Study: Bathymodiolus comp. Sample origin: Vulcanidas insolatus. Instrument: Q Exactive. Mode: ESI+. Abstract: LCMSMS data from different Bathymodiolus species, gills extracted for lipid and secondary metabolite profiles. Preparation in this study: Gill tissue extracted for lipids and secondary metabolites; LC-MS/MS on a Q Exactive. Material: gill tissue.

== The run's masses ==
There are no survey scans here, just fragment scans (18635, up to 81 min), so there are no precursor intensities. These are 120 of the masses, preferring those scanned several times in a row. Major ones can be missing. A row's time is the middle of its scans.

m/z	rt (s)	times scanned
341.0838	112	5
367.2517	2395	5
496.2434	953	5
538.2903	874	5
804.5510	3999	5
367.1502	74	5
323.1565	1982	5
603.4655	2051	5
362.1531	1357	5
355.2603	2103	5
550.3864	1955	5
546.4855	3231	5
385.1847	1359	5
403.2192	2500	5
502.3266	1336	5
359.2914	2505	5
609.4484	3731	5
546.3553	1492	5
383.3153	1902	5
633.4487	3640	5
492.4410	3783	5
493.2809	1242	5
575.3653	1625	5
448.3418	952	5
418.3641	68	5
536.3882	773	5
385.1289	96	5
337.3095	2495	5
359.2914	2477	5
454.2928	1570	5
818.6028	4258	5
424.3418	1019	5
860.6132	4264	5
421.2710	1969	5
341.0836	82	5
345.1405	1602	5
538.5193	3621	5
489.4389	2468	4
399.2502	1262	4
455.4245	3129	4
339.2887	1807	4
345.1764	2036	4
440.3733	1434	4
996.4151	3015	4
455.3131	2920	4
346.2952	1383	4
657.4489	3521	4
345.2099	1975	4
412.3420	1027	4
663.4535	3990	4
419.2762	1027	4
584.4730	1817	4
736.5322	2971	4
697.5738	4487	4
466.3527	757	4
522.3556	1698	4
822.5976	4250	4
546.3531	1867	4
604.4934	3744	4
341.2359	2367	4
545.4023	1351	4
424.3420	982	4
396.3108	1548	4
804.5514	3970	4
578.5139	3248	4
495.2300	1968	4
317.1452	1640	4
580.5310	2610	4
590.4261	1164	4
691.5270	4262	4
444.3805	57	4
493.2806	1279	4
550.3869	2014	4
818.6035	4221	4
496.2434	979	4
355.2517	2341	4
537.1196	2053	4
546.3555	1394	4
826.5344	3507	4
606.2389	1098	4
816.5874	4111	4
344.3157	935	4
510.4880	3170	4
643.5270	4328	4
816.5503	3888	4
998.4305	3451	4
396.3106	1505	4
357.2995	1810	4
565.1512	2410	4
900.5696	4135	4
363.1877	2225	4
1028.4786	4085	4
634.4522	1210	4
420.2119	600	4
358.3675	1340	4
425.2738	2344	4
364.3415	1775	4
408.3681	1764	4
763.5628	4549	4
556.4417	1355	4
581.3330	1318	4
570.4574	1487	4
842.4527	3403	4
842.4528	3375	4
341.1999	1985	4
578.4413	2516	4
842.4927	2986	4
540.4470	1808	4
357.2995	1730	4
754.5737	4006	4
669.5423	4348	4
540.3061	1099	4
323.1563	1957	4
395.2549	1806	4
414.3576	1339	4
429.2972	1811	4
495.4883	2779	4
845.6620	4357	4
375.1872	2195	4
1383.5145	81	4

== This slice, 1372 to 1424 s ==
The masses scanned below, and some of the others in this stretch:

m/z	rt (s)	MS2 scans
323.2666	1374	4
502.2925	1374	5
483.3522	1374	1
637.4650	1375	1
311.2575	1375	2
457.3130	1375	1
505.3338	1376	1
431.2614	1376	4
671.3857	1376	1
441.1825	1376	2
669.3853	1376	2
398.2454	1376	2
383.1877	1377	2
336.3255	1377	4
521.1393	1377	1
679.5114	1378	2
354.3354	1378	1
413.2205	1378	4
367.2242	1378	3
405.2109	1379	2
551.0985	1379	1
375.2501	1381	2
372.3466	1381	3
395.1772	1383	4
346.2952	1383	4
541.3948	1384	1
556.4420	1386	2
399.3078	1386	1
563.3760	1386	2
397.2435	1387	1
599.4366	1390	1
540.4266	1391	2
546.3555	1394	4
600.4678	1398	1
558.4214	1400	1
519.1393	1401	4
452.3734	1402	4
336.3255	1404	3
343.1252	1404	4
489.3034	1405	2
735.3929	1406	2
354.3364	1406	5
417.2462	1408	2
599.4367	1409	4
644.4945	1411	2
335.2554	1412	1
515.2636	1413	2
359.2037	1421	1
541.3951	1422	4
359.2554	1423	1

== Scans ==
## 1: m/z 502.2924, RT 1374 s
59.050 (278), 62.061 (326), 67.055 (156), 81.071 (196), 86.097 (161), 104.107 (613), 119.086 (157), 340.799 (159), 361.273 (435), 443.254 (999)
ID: lysophosphatidylethanolamine; LPE 20:4; C25H44NO7P; [M+H]+.
Annotated peaks: 59.050 C3H7O+; 62.061 C2H8NO+; 67.055 C5H7+; 81.071 C6H9+; 119.086 C9H11+

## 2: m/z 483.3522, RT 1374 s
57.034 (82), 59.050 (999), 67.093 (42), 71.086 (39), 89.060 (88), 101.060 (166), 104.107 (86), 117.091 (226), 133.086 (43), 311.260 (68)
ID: Tentatively PPG (8), CC(O)COC(C)COC(C)COC(C)COC(C)COC(C)COC(C)COC(C)CO (C24H50O9, [M+H]+). Likely class: Organooxygen compounds.
Structure candidates for C24H50O9 [M+H]+, most likely first: PPG (8), CC(O)COC(C)COC(C)COC(C)COC(C)COC(C)COC(C)COC(C)CO (0.57); not listed (0.43)
Annotated peaks: 57.034 C3H5O+; 59.050 C3H7O+; 89.060 C4H9O2+; 101.060 C5H9O2+; 117.091 C6H13O2+; 133.086 C6H13O3+

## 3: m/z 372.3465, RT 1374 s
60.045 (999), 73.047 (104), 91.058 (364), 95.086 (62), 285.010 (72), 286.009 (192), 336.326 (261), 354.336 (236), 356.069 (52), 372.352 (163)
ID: Ion C22H46NO3+, likely [M+H]+ of C22H45NO3; structure open.
Annotated peaks: 60.045 C2H6NO+; 95.086 C7H11+; 336.326 C22H42NO+; 372.352 C22H46NO3+ precursor

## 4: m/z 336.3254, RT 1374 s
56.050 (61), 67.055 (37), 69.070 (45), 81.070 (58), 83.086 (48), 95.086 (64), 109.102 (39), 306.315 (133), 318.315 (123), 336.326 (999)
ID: Ion formula C22H42NO+; adduct and structure open.
Annotated peaks: 56.050 C3H6N+; 67.055 C5H7+; 69.070 C5H9+; 81.070 C6H9+; 83.086 C6H11+; 95.086 C7H11+; 109.102 C8H13+; 336.326 C22H42NO+ precursor

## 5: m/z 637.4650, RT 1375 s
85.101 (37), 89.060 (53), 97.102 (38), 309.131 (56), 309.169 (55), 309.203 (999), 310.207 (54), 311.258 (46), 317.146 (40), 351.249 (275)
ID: Tentative composition C35H66NaO8+. The call may need more than this one scan.

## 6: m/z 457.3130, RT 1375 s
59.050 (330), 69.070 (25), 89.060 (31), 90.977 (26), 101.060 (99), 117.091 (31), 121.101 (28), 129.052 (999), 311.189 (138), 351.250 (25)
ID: Ranked ion formulas (unconfirmed): C23H46NaO7+ 0.51. The first would be C23H46O7 as [M+Na]+. Under C23H46NaO7+: peaks explained: 129.052 C4H10NaO3+, 101.060 C5H9O2+, 59.050 C3H7O+. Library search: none.

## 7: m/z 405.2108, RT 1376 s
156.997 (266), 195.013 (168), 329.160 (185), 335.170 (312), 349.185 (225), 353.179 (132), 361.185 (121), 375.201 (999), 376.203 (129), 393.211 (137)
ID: Neutral losses: CH2O to 375.201. No formula scored well. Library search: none.

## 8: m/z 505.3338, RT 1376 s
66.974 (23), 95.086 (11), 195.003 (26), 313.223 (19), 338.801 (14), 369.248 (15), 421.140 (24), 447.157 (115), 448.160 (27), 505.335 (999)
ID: Tentative composition C24H50NaO9+. Another ion of the same compound would help confirm this.

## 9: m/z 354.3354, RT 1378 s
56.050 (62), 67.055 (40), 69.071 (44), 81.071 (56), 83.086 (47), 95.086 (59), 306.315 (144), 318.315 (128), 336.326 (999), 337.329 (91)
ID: Ion formula C22H44NO2+; adduct and structure open.

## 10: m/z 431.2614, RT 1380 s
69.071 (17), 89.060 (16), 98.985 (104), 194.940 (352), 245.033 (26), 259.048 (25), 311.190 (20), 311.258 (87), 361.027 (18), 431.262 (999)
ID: Tentative composition C20H40NaO8+. Another ion of the same compound would help confirm this.

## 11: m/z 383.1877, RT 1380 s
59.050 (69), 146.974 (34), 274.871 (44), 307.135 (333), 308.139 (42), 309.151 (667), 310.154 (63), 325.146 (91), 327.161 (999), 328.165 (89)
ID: Probably not a sample metabolite as such: iron adduct ion, FeC14H37N3O3S+.

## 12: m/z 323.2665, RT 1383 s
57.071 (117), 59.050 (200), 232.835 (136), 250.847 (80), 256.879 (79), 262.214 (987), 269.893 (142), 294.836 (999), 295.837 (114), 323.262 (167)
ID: No formula scored well. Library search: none.

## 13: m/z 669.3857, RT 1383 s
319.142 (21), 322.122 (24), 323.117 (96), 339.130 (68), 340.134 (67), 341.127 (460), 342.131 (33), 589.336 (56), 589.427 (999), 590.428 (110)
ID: Tentative composition C35H57O12+. Another ion of the same compound would help confirm this. Some main peaks are unassigned, so the spectrum may be mixed.

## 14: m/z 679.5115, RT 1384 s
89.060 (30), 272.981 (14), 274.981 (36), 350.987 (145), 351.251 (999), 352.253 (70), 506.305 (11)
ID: Tentative composition C38H72NaO8+.

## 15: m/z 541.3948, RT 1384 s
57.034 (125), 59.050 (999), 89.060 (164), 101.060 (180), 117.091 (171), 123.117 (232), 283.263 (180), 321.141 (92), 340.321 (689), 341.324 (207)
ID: Tentatively PPG (9), CC(O)COC(C)COC(C)COC(C)COC(C)COC(C)COC(C)COC(C)COC(C)CO (C27H56O10, [M+H]+). Likely class: Organooxygen compounds.
Structure candidates for C27H56O10 [M+H]+, most likely first: PPG (9), CC(O)COC(C)COC(C)COC(C)COC(C)COC(C)COC(C)COC(C)COC(C)CO (0.62); not listed (0.38)
Annotated peaks: 57.034 C3H5O+; 59.050 C3H7O+; 89.060 C4H9O2+; 101.060 C5H9O2+; 117.091 C6H13O2+; 123.117 C9H15+

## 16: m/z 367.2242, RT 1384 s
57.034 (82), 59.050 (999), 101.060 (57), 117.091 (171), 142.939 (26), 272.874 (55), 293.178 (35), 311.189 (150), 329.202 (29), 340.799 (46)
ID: Tentative composition C19H36KO4+. Another ion of the same compound would help confirm this.
Annotated peaks: 57.034 C3H5O+; 59.050 C3H7O+; 101.060 C5H9O2+; 117.091 C6H13O2+

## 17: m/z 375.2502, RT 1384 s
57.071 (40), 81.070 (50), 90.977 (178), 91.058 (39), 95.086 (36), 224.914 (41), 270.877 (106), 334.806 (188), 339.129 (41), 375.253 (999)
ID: Tentative composition C21H36NaO4+. Another ion of the same compound would help confirm this.

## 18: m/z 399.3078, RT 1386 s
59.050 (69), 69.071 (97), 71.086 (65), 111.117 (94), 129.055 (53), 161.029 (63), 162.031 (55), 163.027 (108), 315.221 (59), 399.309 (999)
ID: Fragments with one fitting formula: 129.055 C6H9O3+, 111.117 C8H15+, 71.086 C5H11+, 69.071 C5H9+, 59.050 C3H7O+. No formula scored well. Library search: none.

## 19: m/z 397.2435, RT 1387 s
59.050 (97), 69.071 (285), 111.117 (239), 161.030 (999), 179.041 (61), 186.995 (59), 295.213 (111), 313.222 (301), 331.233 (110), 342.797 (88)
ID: Fragments with one fitting formula: 111.117 C8H15+, 69.071 C5H9+. No formula scored well. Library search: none.

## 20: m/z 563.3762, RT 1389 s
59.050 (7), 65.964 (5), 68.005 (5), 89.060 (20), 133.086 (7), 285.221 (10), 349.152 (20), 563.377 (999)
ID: Ion formula C27H56NaO10+; adduct and structure open. Likely class: Organooxygen compounds. Another ion of the same compound would help confirm this.
Annotated peaks: 59.050 C3H7O+; 89.060 C4H9O2+; 133.086 C6H13O3+; 563.377 C27H56NaO10+ precursor

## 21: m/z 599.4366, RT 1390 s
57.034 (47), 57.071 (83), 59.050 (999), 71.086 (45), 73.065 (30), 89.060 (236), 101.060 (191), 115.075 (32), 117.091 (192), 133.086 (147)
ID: [M+H]+ of C30H62O11; a weak lead is CC(O)COC(C)COC(C)COC(C)COC(C)COCC(C)OCC(C)OCC(C)OCC(C)OCC(C)O or something close to it. Likely class: Organooxygen compounds.
Annotated peaks: 57.034 C3H5O+; 57.071 C4H9+; 59.050 C3H7O+; 71.086 C5H11+; 89.060 C4H9O2+; 101.060 C5H9O2+; 117.091 C6H13O2+; 133.086 C6H13O3+

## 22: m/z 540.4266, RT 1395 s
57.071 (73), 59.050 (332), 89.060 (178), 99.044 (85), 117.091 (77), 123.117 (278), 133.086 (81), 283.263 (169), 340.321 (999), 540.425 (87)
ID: Ion formula C31H58NO6+; adduct and structure open.

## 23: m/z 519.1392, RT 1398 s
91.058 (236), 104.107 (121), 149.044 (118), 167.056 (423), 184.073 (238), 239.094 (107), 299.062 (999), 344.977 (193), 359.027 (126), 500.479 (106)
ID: Reads as siloxane background ion.

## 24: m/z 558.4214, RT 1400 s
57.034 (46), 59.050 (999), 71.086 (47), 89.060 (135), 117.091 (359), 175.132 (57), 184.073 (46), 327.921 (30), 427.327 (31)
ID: Tentatively PPG (9), CC(O)COC(C)COC(C)COC(C)COC(C)COC(C)COC(C)COC(C)COC(C)CO (C27H56O10, [M+NH4]+). Likely class: Organooxygen compounds.
Structure candidates for C27H56O10 [M+NH4]+, most likely first: PPG (9), CC(O)COC(C)COC(C)COC(C)COC(C)COC(C)COC(C)COC(C)COC(C)CO (0.58); not listed (0.42)
Annotated peaks: 57.034 C3H5O+; 59.050 C3H7O+; 71.086 C5H11+; 89.060 C4H9O2+; 117.091 C6H13O2+

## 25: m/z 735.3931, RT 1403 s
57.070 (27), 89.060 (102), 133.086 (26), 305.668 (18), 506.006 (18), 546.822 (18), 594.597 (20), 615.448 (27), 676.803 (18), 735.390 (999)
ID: Fragments with one fitting formula: 89.060 C4H9O2+, 57.070 C4H9+. No formula scored well. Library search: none.

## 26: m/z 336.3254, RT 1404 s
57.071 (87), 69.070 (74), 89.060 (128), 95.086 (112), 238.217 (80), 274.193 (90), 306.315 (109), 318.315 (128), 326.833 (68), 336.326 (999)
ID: Tentative composition C22H42NO+.
Annotated peaks: 57.071 C4H9+; 69.070 C5H9+; 95.086 C7H11+; 238.217 C15H28NO+; 336.326 C22H42NO+ precursor

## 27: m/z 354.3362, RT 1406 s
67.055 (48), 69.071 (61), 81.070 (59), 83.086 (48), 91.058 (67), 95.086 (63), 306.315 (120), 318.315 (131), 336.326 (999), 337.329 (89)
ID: Ion formula C22H44NO2+; adduct and structure open.

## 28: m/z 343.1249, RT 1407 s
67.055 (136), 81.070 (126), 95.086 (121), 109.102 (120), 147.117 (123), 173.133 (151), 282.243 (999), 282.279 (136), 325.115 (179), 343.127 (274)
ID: Neutral losses: H2O to 325.115. Fragments with one fitting formula: 147.117 C11H15+, 109.102 C8H13+, 95.086 C7H11+, 81.070 C6H9+, 67.055 C5H7+. No formula scored well. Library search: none.

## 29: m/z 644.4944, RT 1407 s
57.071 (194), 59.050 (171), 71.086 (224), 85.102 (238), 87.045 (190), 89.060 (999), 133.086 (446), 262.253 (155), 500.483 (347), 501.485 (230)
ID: [M+NH4]+ of C32H66O11; a weak lead is CCCCCCCCCCCCOCCOCCOCCOCCOCCOCCOCCOCCOCCOCCO or something close to it. Likely class: Organooxygen compounds.
Annotated peaks: 57.071 C4H9+; 59.050 C3H7O+; 71.086 C5H11+; 85.102 C6H13+; 87.045 C4H7O2+; 89.060 C4H9O2+; 133.086 C6H13O3+; 262.253 C18H32N+

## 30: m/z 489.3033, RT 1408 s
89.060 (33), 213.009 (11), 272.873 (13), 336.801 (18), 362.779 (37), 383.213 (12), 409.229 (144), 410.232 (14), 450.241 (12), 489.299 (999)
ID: Fragments with one fitting formula: 89.060 C4H9O2+. No formula scored well. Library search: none.

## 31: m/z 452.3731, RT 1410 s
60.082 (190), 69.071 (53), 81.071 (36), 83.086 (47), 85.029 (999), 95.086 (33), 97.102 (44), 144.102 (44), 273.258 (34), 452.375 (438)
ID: Ion formula C27H50NO4+; adduct and structure open.
Annotated peaks: 60.082 C3H10N+; 69.071 C5H9+; 83.086 C6H11+; 85.029 C4H5O2+; 97.102 C7H13+; 144.102 C7H14NO2+; 452.375 C27H50NO4+ precursor

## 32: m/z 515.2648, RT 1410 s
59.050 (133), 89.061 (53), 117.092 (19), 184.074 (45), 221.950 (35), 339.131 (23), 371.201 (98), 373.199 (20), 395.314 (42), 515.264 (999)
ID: Fragments with one fitting formula: 117.092 C6H13O2+. No formula scored well. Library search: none.

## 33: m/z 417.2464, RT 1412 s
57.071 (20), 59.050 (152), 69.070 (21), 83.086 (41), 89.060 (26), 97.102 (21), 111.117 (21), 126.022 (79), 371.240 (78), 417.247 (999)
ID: Fragments with one fitting formula: 111.117 C8H15+, 97.102 C7H13+, 89.060 C4H9O2+, 83.086 C6H11+, 69.070 C5H9+. No formula scored well. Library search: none.

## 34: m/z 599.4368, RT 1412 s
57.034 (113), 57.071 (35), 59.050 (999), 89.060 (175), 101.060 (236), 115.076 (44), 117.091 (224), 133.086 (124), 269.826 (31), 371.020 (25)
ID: [M+H]+ of C30H62O11; a weak lead is CC(O)COC(C)COC(C)COC(C)COC(C)COCC(C)OCC(C)OCC(C)OCC(C)OCC(C)O or something close to it. Likely class: Organooxygen compounds.
Annotated peaks: 57.034 C3H5O+; 59.050 C3H7O+; 89.060 C4H9O2+; 101.060 C5H9O2+; 115.076 C6H11O2+; 117.091 C6H13O2+; 133.086 C6H13O3+

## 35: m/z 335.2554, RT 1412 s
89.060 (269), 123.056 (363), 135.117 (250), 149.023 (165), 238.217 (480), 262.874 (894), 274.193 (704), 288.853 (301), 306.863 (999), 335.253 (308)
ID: Fragments with one fitting formula: 135.117 C10H15+, 123.056 C6H7N2O+, 89.060 C4H9O2+. No formula scored well. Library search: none.

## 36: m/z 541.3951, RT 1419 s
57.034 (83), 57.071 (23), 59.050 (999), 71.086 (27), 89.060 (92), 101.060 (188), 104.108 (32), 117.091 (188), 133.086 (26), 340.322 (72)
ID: [M+H]+ of C27H56O10; probably PPG (9), CC(O)COC(C)COC(C)COC(C)COC(C)COC(C)COC(C)COC(C)COC(C)CO or a near isomer. Likely class: Organooxygen compounds.
Structure candidates for C27H56O10 [M+H]+, most likely first: PPG (9), CC(O)COC(C)COC(C)COC(C)COC(C)COC(C)COC(C)COC(C)COC(C)CO (0.45); not listed (0.55)
Annotated peaks: 57.034 C3H5O+; 59.050 C3H7O+; 89.060 C4H9O2+; 101.060 C5H9O2+; 117.091 C6H13O2+

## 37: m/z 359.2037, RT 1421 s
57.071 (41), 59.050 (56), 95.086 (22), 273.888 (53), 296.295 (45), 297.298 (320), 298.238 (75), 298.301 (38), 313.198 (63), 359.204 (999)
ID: Tentative composition C16H32NaO7+. The call may need more than this one scan.

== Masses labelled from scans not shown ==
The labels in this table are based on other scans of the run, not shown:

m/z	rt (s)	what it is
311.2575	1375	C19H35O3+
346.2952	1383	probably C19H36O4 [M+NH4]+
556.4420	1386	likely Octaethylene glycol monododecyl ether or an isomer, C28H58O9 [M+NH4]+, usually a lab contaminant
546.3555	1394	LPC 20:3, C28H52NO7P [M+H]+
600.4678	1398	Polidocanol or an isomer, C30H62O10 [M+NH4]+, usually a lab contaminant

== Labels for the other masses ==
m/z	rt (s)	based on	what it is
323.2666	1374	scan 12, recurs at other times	no label (perhaps background, or a peak's tail)
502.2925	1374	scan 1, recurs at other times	LPE 20:4, C25H44NO7P [M+H]+ (perhaps background, or a peak's tail)
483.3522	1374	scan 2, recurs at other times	tentatively PPG (8), C24H50O9 [M+H]+, usually a lab contaminant (perhaps background, or a peak's tail)
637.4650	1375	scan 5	tentatively C35H66NaO8+
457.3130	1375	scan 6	no label
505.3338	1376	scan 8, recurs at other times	tentatively C24H50NaO9+ (perhaps background, or a peak's tail)
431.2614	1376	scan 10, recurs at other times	tentatively C20H40NaO8+ (perhaps background, or a peak's tail)
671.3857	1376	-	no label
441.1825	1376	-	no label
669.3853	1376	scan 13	tentatively C35H57O12+ (the spectrum may be mixed)
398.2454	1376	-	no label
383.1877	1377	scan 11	probably an iron adduct ion
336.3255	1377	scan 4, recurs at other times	C22H42NO+ (perhaps background, or a peak's tail)
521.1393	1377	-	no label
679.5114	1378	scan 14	tentatively C38H72NaO8+
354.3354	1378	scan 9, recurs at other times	probably C22H44NO2+ (perhaps background, or a peak's tail)
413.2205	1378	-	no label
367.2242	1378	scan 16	tentatively C19H36KO4+
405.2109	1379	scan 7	no label
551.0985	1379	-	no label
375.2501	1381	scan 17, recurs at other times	tentatively C21H36NaO4+ (perhaps background, or a peak's tail)
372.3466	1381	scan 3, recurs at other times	probably C22H45NO3 [M+H]+ (perhaps background, or a peak's tail)
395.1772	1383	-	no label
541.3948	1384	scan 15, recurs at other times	tentatively PPG (9), C27H56O10 [M+H]+, usually a lab contaminant (perhaps background, or a peak's tail)
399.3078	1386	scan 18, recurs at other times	no label (perhaps background, or a peak's tail)
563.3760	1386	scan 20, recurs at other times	probably C27H56NaO10+ (perhaps background, or a peak's tail)
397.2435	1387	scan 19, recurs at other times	no label (perhaps background, or a peak's tail)
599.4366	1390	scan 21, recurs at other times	tentatively CC(O)COC(C)COC(C)COC(C)COC(C)COCC(C)OCC(C)OCC(C)OCC(C)OCC(C)O or an isomer, C30H62O11 [M+H]+, usually a lab contaminant (perhaps background, or a peak's tail)
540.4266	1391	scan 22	probably C31H58NO6+
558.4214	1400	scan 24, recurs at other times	tentatively PPG (9), C27H56O10 [M+NH4]+, usually a lab contaminant (perhaps background, or a peak's tail)
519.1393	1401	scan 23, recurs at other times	probably a siloxane background ion (perhaps background, or a peak's tail)
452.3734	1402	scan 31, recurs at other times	C27H50NO4+ (perhaps background, or a peak's tail)
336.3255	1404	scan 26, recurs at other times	tentatively C22H42NO+ (perhaps background, or a peak's tail)
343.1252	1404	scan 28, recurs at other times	no label (perhaps background, or a peak's tail)
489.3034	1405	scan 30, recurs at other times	no label (perhaps background, or a peak's tail)
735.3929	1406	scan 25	no label
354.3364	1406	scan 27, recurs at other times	probably C22H44NO2+ (perhaps background, or a peak's tail)
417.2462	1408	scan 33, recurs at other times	no label (perhaps background, or a peak's tail)
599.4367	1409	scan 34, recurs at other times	tentatively CC(O)COC(C)COC(C)COC(C)COC(C)COCC(C)OCC(C)OCC(C)OCC(C)OCC(C)O or an isomer, C30H62O11 [M+H]+, usually a lab contaminant (perhaps background, or a peak's tail)
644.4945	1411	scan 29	tentatively CCCCCCCCCCCCOCCOCCOCCOCCOCCOCCOCCOCCOCCOCCO or an isomer, C32H66O11 [M+NH4]+, usually a lab contaminant
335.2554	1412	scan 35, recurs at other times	no label (perhaps background, or a peak's tail)
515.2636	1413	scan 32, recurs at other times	no label (perhaps background, or a peak's tail)
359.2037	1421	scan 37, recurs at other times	tentatively C16H32NaO7+ (perhaps background, or a peak's tail)
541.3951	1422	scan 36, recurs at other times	likely PPG (9) or an isomer, C27H56O10 [M+H]+, usually a lab contaminant (perhaps background, or a peak's tail)
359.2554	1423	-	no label